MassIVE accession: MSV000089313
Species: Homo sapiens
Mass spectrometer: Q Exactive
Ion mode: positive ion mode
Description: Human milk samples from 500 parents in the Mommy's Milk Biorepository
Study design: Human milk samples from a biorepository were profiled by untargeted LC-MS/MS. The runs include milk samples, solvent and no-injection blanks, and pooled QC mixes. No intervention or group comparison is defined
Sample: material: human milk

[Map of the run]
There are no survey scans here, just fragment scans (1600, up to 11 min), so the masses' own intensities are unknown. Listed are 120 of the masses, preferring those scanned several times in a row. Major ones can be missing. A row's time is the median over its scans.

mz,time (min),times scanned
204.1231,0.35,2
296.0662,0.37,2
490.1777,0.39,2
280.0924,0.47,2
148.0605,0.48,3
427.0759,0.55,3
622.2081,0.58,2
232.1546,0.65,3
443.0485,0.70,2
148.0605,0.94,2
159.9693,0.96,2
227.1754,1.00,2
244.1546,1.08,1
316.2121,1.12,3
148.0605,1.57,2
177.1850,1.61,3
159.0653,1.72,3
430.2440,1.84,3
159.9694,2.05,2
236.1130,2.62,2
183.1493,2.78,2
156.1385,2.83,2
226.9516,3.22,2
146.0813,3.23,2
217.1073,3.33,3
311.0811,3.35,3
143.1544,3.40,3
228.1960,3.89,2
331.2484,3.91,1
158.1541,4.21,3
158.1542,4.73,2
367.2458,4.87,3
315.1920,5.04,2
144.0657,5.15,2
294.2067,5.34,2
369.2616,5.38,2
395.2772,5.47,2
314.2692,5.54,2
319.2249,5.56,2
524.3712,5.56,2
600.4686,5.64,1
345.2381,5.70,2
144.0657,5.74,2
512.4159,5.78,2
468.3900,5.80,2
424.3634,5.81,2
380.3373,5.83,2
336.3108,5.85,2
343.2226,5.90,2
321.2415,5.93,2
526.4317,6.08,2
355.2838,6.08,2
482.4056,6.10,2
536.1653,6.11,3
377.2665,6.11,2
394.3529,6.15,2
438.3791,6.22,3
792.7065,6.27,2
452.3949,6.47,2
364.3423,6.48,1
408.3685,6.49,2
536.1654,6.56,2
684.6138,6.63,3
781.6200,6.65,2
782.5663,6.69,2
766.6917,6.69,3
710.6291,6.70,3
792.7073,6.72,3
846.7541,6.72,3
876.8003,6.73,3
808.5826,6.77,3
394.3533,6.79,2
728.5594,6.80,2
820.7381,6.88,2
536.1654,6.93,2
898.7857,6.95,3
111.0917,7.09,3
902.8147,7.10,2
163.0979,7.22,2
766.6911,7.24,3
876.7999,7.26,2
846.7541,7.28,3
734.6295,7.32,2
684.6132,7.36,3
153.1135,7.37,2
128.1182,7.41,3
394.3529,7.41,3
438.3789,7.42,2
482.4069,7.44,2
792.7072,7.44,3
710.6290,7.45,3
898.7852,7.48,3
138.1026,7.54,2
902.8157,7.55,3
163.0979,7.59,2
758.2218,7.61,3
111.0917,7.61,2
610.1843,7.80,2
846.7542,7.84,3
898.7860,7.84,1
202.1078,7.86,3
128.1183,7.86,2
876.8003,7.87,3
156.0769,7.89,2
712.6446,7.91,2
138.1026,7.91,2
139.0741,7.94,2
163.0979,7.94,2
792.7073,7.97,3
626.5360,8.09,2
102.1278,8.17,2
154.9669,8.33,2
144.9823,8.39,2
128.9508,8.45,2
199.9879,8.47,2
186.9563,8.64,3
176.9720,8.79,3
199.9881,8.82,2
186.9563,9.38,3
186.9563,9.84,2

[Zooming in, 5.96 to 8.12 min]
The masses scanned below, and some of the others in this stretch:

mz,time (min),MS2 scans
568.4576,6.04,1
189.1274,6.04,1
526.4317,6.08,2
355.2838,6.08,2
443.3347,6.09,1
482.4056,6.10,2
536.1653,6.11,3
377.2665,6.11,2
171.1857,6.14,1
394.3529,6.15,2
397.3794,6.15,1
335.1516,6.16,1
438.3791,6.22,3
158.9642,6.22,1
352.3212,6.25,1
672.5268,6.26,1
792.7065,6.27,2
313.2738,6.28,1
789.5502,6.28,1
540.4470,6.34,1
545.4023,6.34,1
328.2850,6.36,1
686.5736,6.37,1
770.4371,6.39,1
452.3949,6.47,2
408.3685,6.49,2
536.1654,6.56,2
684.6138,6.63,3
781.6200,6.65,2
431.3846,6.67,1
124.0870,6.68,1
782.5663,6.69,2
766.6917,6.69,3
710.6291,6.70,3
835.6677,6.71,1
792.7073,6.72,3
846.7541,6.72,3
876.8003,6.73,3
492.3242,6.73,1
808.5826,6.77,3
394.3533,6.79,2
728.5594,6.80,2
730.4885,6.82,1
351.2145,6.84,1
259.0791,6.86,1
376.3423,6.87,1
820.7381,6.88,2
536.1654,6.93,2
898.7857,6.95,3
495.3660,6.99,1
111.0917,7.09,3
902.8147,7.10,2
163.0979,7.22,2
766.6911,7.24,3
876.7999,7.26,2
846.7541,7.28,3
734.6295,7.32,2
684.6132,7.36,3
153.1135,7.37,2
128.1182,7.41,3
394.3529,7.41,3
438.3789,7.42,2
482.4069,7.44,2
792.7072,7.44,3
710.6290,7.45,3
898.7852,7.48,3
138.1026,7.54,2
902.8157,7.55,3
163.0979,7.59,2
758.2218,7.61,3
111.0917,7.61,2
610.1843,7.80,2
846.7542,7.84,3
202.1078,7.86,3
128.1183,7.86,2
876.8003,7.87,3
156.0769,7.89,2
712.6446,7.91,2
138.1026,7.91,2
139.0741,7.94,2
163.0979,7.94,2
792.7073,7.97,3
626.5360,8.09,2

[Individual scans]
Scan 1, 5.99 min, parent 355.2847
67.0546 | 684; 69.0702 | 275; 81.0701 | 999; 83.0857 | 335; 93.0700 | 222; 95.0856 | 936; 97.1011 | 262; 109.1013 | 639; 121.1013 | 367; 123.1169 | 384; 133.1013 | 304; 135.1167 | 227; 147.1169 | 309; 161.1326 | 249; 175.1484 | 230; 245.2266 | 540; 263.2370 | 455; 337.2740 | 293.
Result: Ion C21H39O4+, likely [M+H]+ of C21H38O4; structure open.
Annotated peaks:
  m/z 67.0546 C5H7+
  m/z 69.0702 C5H9+
  m/z 81.0701 C6H9+
  m/z 83.0857 C6H11+
  m/z 93.0700 C7H9+
  m/z 95.0856 C7H11+
  m/z 97.1011 C7H13+
  m/z 109.1013 C8H13+
  m/z 121.1013 C9H13+
  m/z 123.1169 C9H15+
  m/z 133.1013 C10H13+
  m/z 135.1167 C10H15+
  m/z 147.1169 C11H15+
  m/z 161.1326 C12H17+
  m/z 175.1484 C13H19+
  m/z 245.2266 C18H29+
  m/z 263.2370 C18H31O+
  m/z 337.2740 C21H37O3+

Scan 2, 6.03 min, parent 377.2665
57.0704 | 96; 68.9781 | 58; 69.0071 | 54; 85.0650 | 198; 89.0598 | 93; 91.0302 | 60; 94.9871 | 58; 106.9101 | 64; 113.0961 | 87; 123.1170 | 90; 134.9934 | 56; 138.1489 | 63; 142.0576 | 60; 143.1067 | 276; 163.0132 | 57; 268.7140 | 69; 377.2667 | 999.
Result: Elutes with scan 1, and the two masses fit one molecule, C21H38O4, as [M+H]+ there and [M+Na]+ here. [M+Na]+ of MG 18:2, C21H38O4. Another ion of the same compound would help confirm this.
Annotated peaks:
  m/z 57.0704 C4H9+
  m/z 85.0650 C5H9O+
  m/z 113.0961 C7H13O+
  m/z 123.1170 C9H15+
  m/z 143.1067 C8H15O2+
  m/z 377.2667 C21H38NaO4+ (precursor)

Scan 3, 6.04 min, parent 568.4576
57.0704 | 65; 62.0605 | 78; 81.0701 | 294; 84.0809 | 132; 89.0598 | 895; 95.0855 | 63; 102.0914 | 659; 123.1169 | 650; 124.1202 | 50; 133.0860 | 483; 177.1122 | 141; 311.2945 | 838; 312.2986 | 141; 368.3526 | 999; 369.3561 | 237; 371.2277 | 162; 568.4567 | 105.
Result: Ion formula probably C33H62NO6+.
Annotated peaks:
  m/z 57.0704 C4H9+
  m/z 62.0605 C2H8NO+
  m/z 81.0701 C6H9+
  m/z 84.0809 C5H10N+
  m/z 95.0855 C7H11+
  m/z 102.0914 C5H12NO+
  m/z 123.1169 C9H15+
  m/z 311.2945 C20H39O2+
  m/z 368.3526 C23H46NO2+
  m/z 568.4567 C33H62NO6+ (precursor)

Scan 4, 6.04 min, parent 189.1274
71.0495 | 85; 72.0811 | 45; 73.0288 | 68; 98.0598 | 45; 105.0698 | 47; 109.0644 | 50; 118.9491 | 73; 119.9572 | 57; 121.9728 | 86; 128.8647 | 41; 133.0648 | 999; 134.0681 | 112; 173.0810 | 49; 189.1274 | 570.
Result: Ion formula probably C13H17O+.
Annotated peaks:
  m/z 71.0495 C4H7O+
  m/z 105.0698 C8H9+
  m/z 109.0644 C7H9O+
  m/z 133.0648 C9H9O+
  m/z 189.1274 C13H17O+ (precursor)

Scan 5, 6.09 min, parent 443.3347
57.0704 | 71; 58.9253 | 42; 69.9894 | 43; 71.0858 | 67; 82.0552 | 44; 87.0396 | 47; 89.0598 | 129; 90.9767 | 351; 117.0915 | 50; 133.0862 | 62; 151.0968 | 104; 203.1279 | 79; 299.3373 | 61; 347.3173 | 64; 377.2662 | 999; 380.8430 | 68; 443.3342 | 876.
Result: Ion C23H48NaO6+, likely [M+Na]+ of C23H48O6; structure open. Likely class: Organooxygen compounds. Another ion of the same compound would help confirm this.
Annotated peaks:
  m/z 57.0704 C4H9+
  m/z 71.0858 C5H11+
  m/z 117.0915 C6H13O2+
  m/z 151.0968 C6H15O4+
  m/z 203.1279 C10H19O4+
  m/z 443.3342 C23H48NaO6+ (precursor)

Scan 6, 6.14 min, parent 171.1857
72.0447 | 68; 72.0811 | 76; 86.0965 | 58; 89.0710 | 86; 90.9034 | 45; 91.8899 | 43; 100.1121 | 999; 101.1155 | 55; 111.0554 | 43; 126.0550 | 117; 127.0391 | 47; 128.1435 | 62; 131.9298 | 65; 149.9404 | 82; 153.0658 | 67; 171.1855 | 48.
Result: Ion C10H23N2+, likely [M+H]+ of C10H22N2; structure open.
Annotated peaks:
  m/z 72.0811 C4H10N+
  m/z 86.0965 C5H12N+
  m/z 100.1121 C6H14N+
  m/z 128.1435 C8H18N+
  m/z 171.1855 C10H23N2+ (precursor)

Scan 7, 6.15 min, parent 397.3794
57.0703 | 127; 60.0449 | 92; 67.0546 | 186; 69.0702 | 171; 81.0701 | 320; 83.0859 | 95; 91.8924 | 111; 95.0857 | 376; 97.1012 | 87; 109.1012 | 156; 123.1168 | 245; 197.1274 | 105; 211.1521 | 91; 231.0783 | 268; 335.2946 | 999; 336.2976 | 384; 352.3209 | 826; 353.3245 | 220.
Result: Neutral losses: C2H7N to 352.3209. Small ions: 123.1168 C9H15+, 109.1012 C8H13+, 97.1012 C7H13+, 95.0857 C7H11+, 83.0859 C6H11+, 81.0701 C6H9+, 69.0702 C5H9+, 67.0546 C5H7+, 60.0449 C2H6NO+, 57.0703 C4H9+.

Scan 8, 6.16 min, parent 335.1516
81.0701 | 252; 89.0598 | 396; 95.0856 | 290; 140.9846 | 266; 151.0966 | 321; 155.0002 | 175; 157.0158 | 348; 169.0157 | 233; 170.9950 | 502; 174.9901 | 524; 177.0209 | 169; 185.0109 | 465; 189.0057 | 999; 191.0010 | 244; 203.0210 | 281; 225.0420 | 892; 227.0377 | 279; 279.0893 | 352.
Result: Likely nickel adduct ion: NiC16H27N3O+. A better scan would help confirm this.

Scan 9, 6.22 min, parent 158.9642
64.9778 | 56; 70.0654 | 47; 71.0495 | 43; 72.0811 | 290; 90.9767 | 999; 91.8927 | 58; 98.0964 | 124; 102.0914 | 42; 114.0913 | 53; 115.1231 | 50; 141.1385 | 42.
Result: Reads as salt cluster ion. A better scan would help confirm this.

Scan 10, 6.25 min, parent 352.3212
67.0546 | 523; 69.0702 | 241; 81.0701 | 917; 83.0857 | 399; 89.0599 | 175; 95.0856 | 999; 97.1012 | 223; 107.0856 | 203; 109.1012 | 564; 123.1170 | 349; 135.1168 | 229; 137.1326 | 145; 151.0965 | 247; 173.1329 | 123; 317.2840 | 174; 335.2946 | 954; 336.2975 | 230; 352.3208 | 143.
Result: Ion C22H42NO2+, likely [M+NH4]+ of C22H38O2; structure open.
Annotated peaks:
  m/z 67.0546 C5H7+
  m/z 69.0702 C5H9+
  m/z 81.0701 C6H9+
  m/z 83.0857 C6H11+
  m/z 95.0856 C7H11+
  m/z 97.1012 C7H13+
  m/z 107.0856 C8H11+
  m/z 109.1012 C8H13+
  m/z 123.1170 C9H15+
  m/z 135.1168 C10H15+
  m/z 137.1326 C10H17+
  m/z 173.1329 C13H17+
  m/z 317.2840 C22H37O+
  m/z 335.2946 C22H39O2+
  m/z 352.3208 C22H42NO2+ (precursor)

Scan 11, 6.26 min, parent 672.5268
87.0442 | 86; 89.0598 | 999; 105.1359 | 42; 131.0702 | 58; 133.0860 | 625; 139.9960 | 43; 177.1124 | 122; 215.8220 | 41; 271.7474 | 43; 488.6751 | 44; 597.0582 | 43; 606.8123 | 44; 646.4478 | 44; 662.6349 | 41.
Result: Ion C34H74NO11+, likely [M+NH4]+ of C34H70O11; structure open. Likely class: Organooxygen compounds.
Possible structures for C34H70O11 [M+NH4]+ (probability):
  CCCCCCCCCCCCCCOCCOCCOCCOCCOCCOCCOCCOCCOCCOCCO (0.28)
  CCCCCCCCCCCCC(C)OCCOCCOCCOCCOCCOCCOCCOCCOCCOCCO (in silico) (0.05)
  none of these (0.67)
Annotated peaks:
  m/z 87.0442 C4H7O2+
  m/z 89.0598 C4H9O2+
  m/z 131.0702 C6H11O3+
  m/z 133.0860 C6H13O3+
  m/z 177.1124 C8H17O4+

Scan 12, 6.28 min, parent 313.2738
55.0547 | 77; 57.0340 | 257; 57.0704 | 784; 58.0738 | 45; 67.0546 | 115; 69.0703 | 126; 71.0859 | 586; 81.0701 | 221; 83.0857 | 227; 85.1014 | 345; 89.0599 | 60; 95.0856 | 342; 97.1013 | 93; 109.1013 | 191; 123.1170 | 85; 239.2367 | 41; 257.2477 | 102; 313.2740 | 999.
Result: Likely the lipid MG 16:0 (C19H38O4, [M+H-H2O]+).
Annotated peaks:
  m/z 55.0547 C4H7+
  m/z 57.0340 C3H5O+
  m/z 57.0704 C4H9+
  m/z 67.0546 C5H7+
  m/z 69.0703 C5H9+
  m/z 71.0859 C5H11+
  m/z 81.0701 C6H9+
  m/z 83.0857 C6H11+
  m/z 85.1014 C6H13+
  m/z 95.0856 C7H11+
  m/z 97.1013 C7H13+
  m/z 109.1013 C8H13+
  m/z 123.1170 C9H15+
  m/z 239.2367 C16H31O+
  m/z 257.2477 C16H33O2+
  m/z 313.2740 C19H37O3+ (precursor)

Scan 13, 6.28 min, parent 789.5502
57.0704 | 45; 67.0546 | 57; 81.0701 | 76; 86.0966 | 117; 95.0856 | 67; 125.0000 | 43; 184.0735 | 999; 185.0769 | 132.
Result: Tentatively the lipid PS 36:2 (C42H78NO10P, [M+H]+). What was isolated is the M+1 isotope of that ion.

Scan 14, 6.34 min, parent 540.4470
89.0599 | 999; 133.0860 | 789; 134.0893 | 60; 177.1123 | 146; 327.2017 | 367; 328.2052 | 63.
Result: [M+NH4]+ of C28H58O8; a weak lead is CCCCCCCCCCCCCCOCCOCCOCCOCCOCCOCCOCCO or something close to it.
Annotated peaks:
  m/z 327.2017 C14H31O8+

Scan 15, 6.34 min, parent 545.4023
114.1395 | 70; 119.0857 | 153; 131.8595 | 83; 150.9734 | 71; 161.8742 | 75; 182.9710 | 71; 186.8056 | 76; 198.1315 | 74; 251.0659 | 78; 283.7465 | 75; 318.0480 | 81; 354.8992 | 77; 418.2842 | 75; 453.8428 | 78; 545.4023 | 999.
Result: Comes out with scan 14, and together they fit one molecule, C28H58O8, as [M+NH4]+ there and [M+Na]+ here. The ion is then C28H58NaO8+.

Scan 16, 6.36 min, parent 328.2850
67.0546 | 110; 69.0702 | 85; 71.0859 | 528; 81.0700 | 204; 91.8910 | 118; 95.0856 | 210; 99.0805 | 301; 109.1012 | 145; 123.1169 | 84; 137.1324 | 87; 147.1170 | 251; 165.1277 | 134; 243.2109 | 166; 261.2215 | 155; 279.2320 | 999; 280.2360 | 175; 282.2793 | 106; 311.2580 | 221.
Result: Tentatively the lipid FA 18:2;O methyl ester (C19H34O3, [M+NH4]+).
Annotated peaks:
  m/z 67.0546 C5H7+
  m/z 69.0702 C5H9+
  m/z 71.0859 C5H11+
  m/z 81.0700 C6H9+
  m/z 95.0856 C7H11+
  m/z 99.0805 C6H11O+
  m/z 109.1012 C8H13+
  m/z 123.1169 C9H15+
  m/z 137.1324 C10H17+
  m/z 147.1170 C11H15+
  m/z 165.1277 C11H17O+
  m/z 243.2109 C18H27+
  m/z 261.2215 C18H29O+
  m/z 279.2320 C18H31O2+
  m/z 282.2793 C18H36NO+
  m/z 311.2580 C19H35O3+

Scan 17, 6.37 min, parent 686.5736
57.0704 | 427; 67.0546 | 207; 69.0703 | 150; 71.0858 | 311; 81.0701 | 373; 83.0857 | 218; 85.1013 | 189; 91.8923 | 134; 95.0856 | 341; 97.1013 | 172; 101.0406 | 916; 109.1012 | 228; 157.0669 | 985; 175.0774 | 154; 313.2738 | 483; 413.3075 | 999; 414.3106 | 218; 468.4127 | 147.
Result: Small ions: 109.1012 C8H13+, 97.1013 C7H13+, 95.0856 C7H11+, 85.1013 C6H13+, 83.0857 C6H11+, 81.0701 C6H9+, 71.0858 C5H11+, 69.0703 C5H9+, 67.0546 C5H7+.

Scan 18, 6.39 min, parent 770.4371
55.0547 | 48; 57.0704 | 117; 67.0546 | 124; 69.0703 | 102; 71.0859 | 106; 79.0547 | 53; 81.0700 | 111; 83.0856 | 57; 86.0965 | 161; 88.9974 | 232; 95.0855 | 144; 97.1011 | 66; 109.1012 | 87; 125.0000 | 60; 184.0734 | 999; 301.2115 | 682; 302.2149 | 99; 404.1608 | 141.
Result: Small ions: 109.1012 C8H13+, 97.1011 C7H13+, 95.0855 C7H11+, 86.0965 C5H12N+, 83.0856 C6H11+, 81.0700 C6H9+, 79.0547 C6H7+, 71.0859 C5H11+, 69.0703 C5H9+, 67.0546 C5H7+.

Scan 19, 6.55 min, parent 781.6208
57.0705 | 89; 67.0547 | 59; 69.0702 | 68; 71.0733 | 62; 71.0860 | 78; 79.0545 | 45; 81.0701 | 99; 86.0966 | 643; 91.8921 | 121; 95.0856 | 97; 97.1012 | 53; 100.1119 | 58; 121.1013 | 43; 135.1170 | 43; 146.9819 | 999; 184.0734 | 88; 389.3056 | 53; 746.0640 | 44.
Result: Small ions: 100.1119 C6H14N+, 97.1012 C7H13+, 95.0856 C7H11+, 86.0966 C5H12N+, 81.0701 C6H9+, 71.0860 C5H11+, 69.0702 C5H9+, 67.0547 C5H7+.

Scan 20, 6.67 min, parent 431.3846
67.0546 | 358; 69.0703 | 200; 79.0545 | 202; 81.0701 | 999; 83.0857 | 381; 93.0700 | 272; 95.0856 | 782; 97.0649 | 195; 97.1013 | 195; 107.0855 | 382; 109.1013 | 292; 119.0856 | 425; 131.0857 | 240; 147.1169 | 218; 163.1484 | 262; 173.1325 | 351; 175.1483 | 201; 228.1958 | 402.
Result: Ranked ion formulas (unconfirmed): C24H51N2O4+, score 0.73. If C24H51N2O4+: fragments: 228.1958 C13H26NO2+, 175.1483 C13H19+, 173.1325 C13H17+, 163.1484 C12H19+, 147.1169 C11H15+, 131.0857 C10H11+, 119.0856 C9H11+, 109.1013 C8H13+, 107.0855 C8H11+, 97.1013 C7H13+, 97.0649 C6H9O+, 95.0856 C7H11+, 93.0700 C7H9+, 83.0857 C6H11+, 81.0701 C6H9+, 79.0545 C6H7+, 69.0703 C5H9+, 67.0546 C5H7+.

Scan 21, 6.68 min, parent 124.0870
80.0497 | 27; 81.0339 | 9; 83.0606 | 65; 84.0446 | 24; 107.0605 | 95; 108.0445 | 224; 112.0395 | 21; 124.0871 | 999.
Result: Ion C6H10N3+, likely [M+H]+ of C6H9N3; structure open.

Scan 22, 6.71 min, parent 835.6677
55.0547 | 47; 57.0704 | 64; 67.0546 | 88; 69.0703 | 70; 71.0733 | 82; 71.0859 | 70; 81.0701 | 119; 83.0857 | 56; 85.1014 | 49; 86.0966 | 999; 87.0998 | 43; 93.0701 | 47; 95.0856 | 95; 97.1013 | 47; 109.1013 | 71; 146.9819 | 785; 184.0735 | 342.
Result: Ion formula probably C47H93N2NaO6P+.
Annotated peaks:
  m/z 55.0547 C4H7+
  m/z 57.0704 C4H9+
  m/z 67.0546 C5H7+
  m/z 69.0703 C5H9+
  m/z 71.0859 C5H11+
  m/z 81.0701 C6H9+
  m/z 83.0857 C6H11+
  m/z 85.1014 C6H13+
  m/z 86.0966 C5H12N+
  m/z 93.0701 C7H9+
  m/z 95.0856 C7H11+
  m/z 97.1013 C7H13+
  m/z 109.1013 C8H13+
  m/z 146.9819 C2H5NaO4P+

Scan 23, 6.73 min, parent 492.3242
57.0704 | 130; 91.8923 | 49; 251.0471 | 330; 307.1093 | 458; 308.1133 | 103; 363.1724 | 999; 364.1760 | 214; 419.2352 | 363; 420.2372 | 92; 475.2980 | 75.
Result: Tentatively bis(2,4-ditert-butylphenyl) hydrogen phosphate, CC(C)(C)c1ccc(OP(=O)(O)Oc2ccc(C(C)(C)C)cc2C(C)(C)C)c(C(C)(C)C)c1 (C28H43O4P, [M+NH4]+). Likely class: Organic phosphoric acids and derivatives.
Possible structures for C28H43O4P [M+NH4]+ (probability):
  bis(2,4-ditert-butylphenyl) hydrogen phosphate, CC(C)(C)c1ccc(OP(=O)(O)Oc2ccc(C(C)(C)C)cc2C(C)(C)C)c(C(C)(C)C)c1 (0.63)
  bis(2,6-ditert-butylphenyl) hydrogen phosphate, CC(C)(C)c1cccc(C(C)(C)C)c1OP(=O)(O)Oc1c(C(C)(C)C)cccc1C(C)(C)C (0.04)
  bis(3,5-ditert-butylphenyl) hydrogen phosphate, CC(C)(C)c1cc(OP(=O)(O)Oc2cc(C(C)(C)C)cc(C(C)(C)C)c2)cc(C(C)(C)C)c1 (0.03)
  none of these (0.30)
Annotated peaks:
  m/z 57.0704 C4H9+
  m/z 251.0471 C12H12O4P+
  m/z 307.1093 C16H20O4P+
  m/z 363.1724 C20H28O4P+
  m/z 419.2352 C24H36O4P+
  m/z 475.2980 C28H44O4P+

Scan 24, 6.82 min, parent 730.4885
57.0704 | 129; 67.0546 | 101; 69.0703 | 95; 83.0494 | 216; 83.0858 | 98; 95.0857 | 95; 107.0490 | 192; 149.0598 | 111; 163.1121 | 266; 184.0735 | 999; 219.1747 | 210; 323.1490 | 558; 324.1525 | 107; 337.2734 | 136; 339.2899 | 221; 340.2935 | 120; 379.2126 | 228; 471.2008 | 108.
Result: Ranked ion formulas (unconfirmed): C42H68NO9+, score 0.58. The first would be C42H67NO9 as [M+H]+. If C42H68NO9+: assigned product ions: 379.2126 C21H31O6+, 339.2899 C21H39O3+, 337.2734 C21H37O3+, 323.1490 C17H23O6+, 219.1747 C15H23O+, 163.1121 C11H15O+, 149.0598 C9H9O2+, 107.0490 C7H7O+, 95.0857 C7H11+, 83.0858 C6H11+, 83.0494 C5H7O+, 69.0703 C5H9+, 67.0546 C5H7+, 57.0704 C4H9+.

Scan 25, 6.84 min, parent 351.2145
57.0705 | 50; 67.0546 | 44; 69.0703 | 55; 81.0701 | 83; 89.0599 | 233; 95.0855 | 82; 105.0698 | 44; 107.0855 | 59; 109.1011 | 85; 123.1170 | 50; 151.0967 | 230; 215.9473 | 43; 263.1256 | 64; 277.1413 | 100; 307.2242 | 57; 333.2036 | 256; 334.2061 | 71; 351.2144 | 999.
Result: Ion formula probably C18H32NaO5+. The call may need more than this one scan.
Annotated peaks:
  m/z 57.0705 C4H9+
  m/z 67.0546 C5H7+
  m/z 69.0703 C5H9+
  m/z 81.0701 C6H9+
  m/z 95.0855 C7H11+
  m/z 105.0698 C8H9+
  m/z 107.0855 C8H11+
  m/z 109.1011 C8H13+
  m/z 123.1170 C9H15+
  m/z 151.0967 C6H15O4+
  m/z 263.1256 C13H20NaO4+
  m/z 277.1413 C14H22NaO4+
  m/z 307.2242 C17H32NaO3+
  m/z 333.2036 C18H30NaO4+
  m/z 351.2144 C18H32NaO5+ (precursor)

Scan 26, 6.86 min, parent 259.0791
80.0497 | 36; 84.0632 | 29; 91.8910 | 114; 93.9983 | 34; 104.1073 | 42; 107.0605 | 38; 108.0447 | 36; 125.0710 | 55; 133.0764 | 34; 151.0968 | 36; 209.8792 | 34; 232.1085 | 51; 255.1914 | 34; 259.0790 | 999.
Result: Ion formula C9H16NaO7+; adduct and structure open. Another ion of the same compound would help confirm this.

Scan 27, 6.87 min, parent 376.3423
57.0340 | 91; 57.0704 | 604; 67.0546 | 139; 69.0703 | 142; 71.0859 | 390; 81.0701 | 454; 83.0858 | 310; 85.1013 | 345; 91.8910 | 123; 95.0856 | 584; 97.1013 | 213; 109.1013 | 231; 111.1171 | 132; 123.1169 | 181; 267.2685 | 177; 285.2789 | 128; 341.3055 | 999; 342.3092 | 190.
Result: Tentatively the lipid MG 18:0 (C21H42O4, [M+NH4]+).
Annotated peaks:
  m/z 57.0340 C3H5O+
  m/z 57.0704 C4H9+
  m/z 67.0546 C5H7+
  m/z 69.0703 C5H9+
  m/z 71.0859 C5H11+
  m/z 81.0701 C6H9+
  m/z 83.0858 C6H11+
  m/z 85.1013 C6H13+
  m/z 95.0856 C7H11+
  m/z 97.1013 C7H13+
  m/z 109.1013 C8H13+
  m/z 111.1171 C8H15+
  m/z 123.1169 C9H15+
  m/z 267.2685 C18H35O+
  m/z 285.2789 C18H37O2+
  m/z 341.3055 C21H41O3+

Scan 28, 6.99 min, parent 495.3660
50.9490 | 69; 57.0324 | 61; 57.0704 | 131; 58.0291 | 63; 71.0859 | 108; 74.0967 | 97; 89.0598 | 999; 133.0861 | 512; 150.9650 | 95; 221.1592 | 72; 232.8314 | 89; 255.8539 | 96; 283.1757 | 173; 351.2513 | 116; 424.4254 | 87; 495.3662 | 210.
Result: Ion formula probably C27H52NaO6+.
Annotated peaks:
  m/z 57.0704 C4H9+
  m/z 71.0859 C5H11+
  m/z 351.2513 C19H36NaO4+
  m/z 495.3662 C27H52NaO6+ (precursor)

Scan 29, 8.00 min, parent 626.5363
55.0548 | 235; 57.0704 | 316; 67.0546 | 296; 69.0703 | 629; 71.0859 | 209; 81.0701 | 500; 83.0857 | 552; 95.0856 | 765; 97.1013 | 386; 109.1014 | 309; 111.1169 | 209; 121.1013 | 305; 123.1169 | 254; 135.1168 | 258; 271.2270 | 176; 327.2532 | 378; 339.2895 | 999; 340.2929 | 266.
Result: Ion formula probably C37H72NO6+.
Annotated peaks:
  m/z 55.0548 C4H7+
  m/z 57.0704 C4H9+
  m/z 67.0546 C5H7+
  m/z 69.0703 C5H9+
  m/z 71.0859 C5H11+
  m/z 81.0701 C6H9+
  m/z 83.0857 C6H11+
  m/z 95.0856 C7H11+
  m/z 97.1013 C7H13+
  m/z 109.1014 C8H13+
  m/z 111.1169 C8H15+
  m/z 121.1013 C9H13+
  m/z 123.1169 C9H15+
  m/z 135.1168 C10H15+
  m/z 271.2270 C16H31O3+
  m/z 327.2532 C19H35O4+
  m/z 339.2895 C21H39O3+

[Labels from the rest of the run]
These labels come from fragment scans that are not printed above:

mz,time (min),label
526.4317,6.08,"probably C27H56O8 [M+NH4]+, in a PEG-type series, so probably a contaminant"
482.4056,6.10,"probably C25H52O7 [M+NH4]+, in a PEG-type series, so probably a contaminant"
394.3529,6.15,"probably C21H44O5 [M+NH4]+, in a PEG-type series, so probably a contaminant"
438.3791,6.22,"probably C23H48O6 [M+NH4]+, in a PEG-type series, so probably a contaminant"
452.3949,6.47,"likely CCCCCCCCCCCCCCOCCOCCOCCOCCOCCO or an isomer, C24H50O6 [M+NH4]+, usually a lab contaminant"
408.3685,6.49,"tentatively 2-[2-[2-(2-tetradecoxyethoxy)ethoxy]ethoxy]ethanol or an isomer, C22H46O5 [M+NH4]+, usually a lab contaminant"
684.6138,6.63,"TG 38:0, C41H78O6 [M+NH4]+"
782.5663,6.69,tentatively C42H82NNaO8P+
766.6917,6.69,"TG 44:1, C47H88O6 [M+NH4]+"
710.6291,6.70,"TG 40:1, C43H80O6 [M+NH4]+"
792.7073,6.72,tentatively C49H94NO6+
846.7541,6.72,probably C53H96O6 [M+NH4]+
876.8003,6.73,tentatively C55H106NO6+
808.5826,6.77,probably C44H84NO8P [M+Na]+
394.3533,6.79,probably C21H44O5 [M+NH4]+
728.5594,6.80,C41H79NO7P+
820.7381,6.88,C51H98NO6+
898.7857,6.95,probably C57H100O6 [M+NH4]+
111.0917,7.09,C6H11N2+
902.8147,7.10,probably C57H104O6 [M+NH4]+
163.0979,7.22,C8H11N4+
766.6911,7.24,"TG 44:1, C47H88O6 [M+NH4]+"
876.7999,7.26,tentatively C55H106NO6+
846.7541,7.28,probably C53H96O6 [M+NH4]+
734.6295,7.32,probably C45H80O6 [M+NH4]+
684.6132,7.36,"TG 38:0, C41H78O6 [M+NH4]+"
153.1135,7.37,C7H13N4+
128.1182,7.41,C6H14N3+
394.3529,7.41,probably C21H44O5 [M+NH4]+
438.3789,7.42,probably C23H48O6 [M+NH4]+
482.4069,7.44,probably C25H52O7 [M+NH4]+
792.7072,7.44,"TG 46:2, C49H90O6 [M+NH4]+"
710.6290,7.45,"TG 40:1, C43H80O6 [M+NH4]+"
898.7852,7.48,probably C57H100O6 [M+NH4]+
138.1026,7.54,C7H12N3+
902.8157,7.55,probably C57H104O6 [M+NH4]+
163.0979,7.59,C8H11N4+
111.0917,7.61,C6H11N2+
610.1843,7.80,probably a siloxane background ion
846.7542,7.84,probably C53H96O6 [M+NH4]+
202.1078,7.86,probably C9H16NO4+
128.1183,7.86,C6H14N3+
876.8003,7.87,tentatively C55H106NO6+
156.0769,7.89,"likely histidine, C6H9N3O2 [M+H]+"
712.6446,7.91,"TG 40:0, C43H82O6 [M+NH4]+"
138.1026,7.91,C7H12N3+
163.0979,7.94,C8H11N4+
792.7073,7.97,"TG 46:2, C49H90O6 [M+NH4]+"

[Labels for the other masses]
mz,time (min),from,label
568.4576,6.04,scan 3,tentatively C33H62NO6+
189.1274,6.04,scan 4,tentatively C13H17O+
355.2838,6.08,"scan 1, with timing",probably [M+H]+ of the molecule that gives 377.2665 (likely MG 18:2)
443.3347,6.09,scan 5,probably C23H48O6 [M+Na]+
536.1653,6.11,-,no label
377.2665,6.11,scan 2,"likely MG 18:2, C21H38O4 [M+Na]+"
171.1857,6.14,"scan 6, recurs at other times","probably C10H22N2 [M+H]+ (perhaps background, or a peak's tail)"
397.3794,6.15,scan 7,no label
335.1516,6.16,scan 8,probably a nickel adduct ion
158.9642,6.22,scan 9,probably a salt cluster ion
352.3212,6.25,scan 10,probably C22H38O2 [M+NH4]+
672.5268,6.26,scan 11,"probably C34H70O11 [M+NH4]+, in a PEG-type series, so probably a contaminant"
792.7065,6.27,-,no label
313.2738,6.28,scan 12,"likely MG 16:0, C19H38O4 [M+H-H2O]+"
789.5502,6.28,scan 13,perhaps an isotope peak of C42H79NO10P+
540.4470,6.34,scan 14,"tentatively CCCCCCCCCCCCCCOCCOCCOCCOCCOCCOCCOCCO or an isomer, C28H58O8 [M+NH4]+, usually a lab contaminant"
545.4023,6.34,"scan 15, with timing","probably [M+Na]+ of the molecule that gives 540.4470 (tentatively CCCCCCCCCCCCCCOCCOCCOCCOCCOCCOCCOCCO or an isomer), usually a lab contaminant"
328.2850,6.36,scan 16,"tentatively FA 18:2;O methyl ester, C19H34O3 [M+NH4]+"
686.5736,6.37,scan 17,no label
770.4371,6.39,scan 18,no label
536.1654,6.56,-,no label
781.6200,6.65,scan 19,no label
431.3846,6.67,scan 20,no label
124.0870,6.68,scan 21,probably C6H9N3 [M+H]+
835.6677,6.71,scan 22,tentatively C47H93N2NaO6P+
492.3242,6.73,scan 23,"tentatively bis(2,4-ditert-butylphenyl) hydrogen phosphate, C28H43O4P [M+NH4]+, usually a lab contaminant"
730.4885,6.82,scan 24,no label
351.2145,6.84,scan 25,tentatively C18H32NaO5+
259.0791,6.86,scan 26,probably C9H16NaO7+
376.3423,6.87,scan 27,"tentatively MG 18:0, C21H42O4 [M+NH4]+"
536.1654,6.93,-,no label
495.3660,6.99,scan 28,tentatively C27H52NaO6+
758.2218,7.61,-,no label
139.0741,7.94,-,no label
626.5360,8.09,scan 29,tentatively C37H72NO6+

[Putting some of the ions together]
- At 6.11 min, 2 masses probably come from one molecule, likely MG 18:2 (C21H38O4): 377.2665 [M+Na]+ and 355.2838 [M+H]+.
- At 6.34 min, 2 masses probably come from one molecule, tentatively CCCCCCCCCCCCCCOCCOCCOCCOCCOCCOCCOCCO or an isomer (C28H58O8), usually a lab contaminant: 540.4470 [M+NH4]+ and 545.4023 [M+Na]+.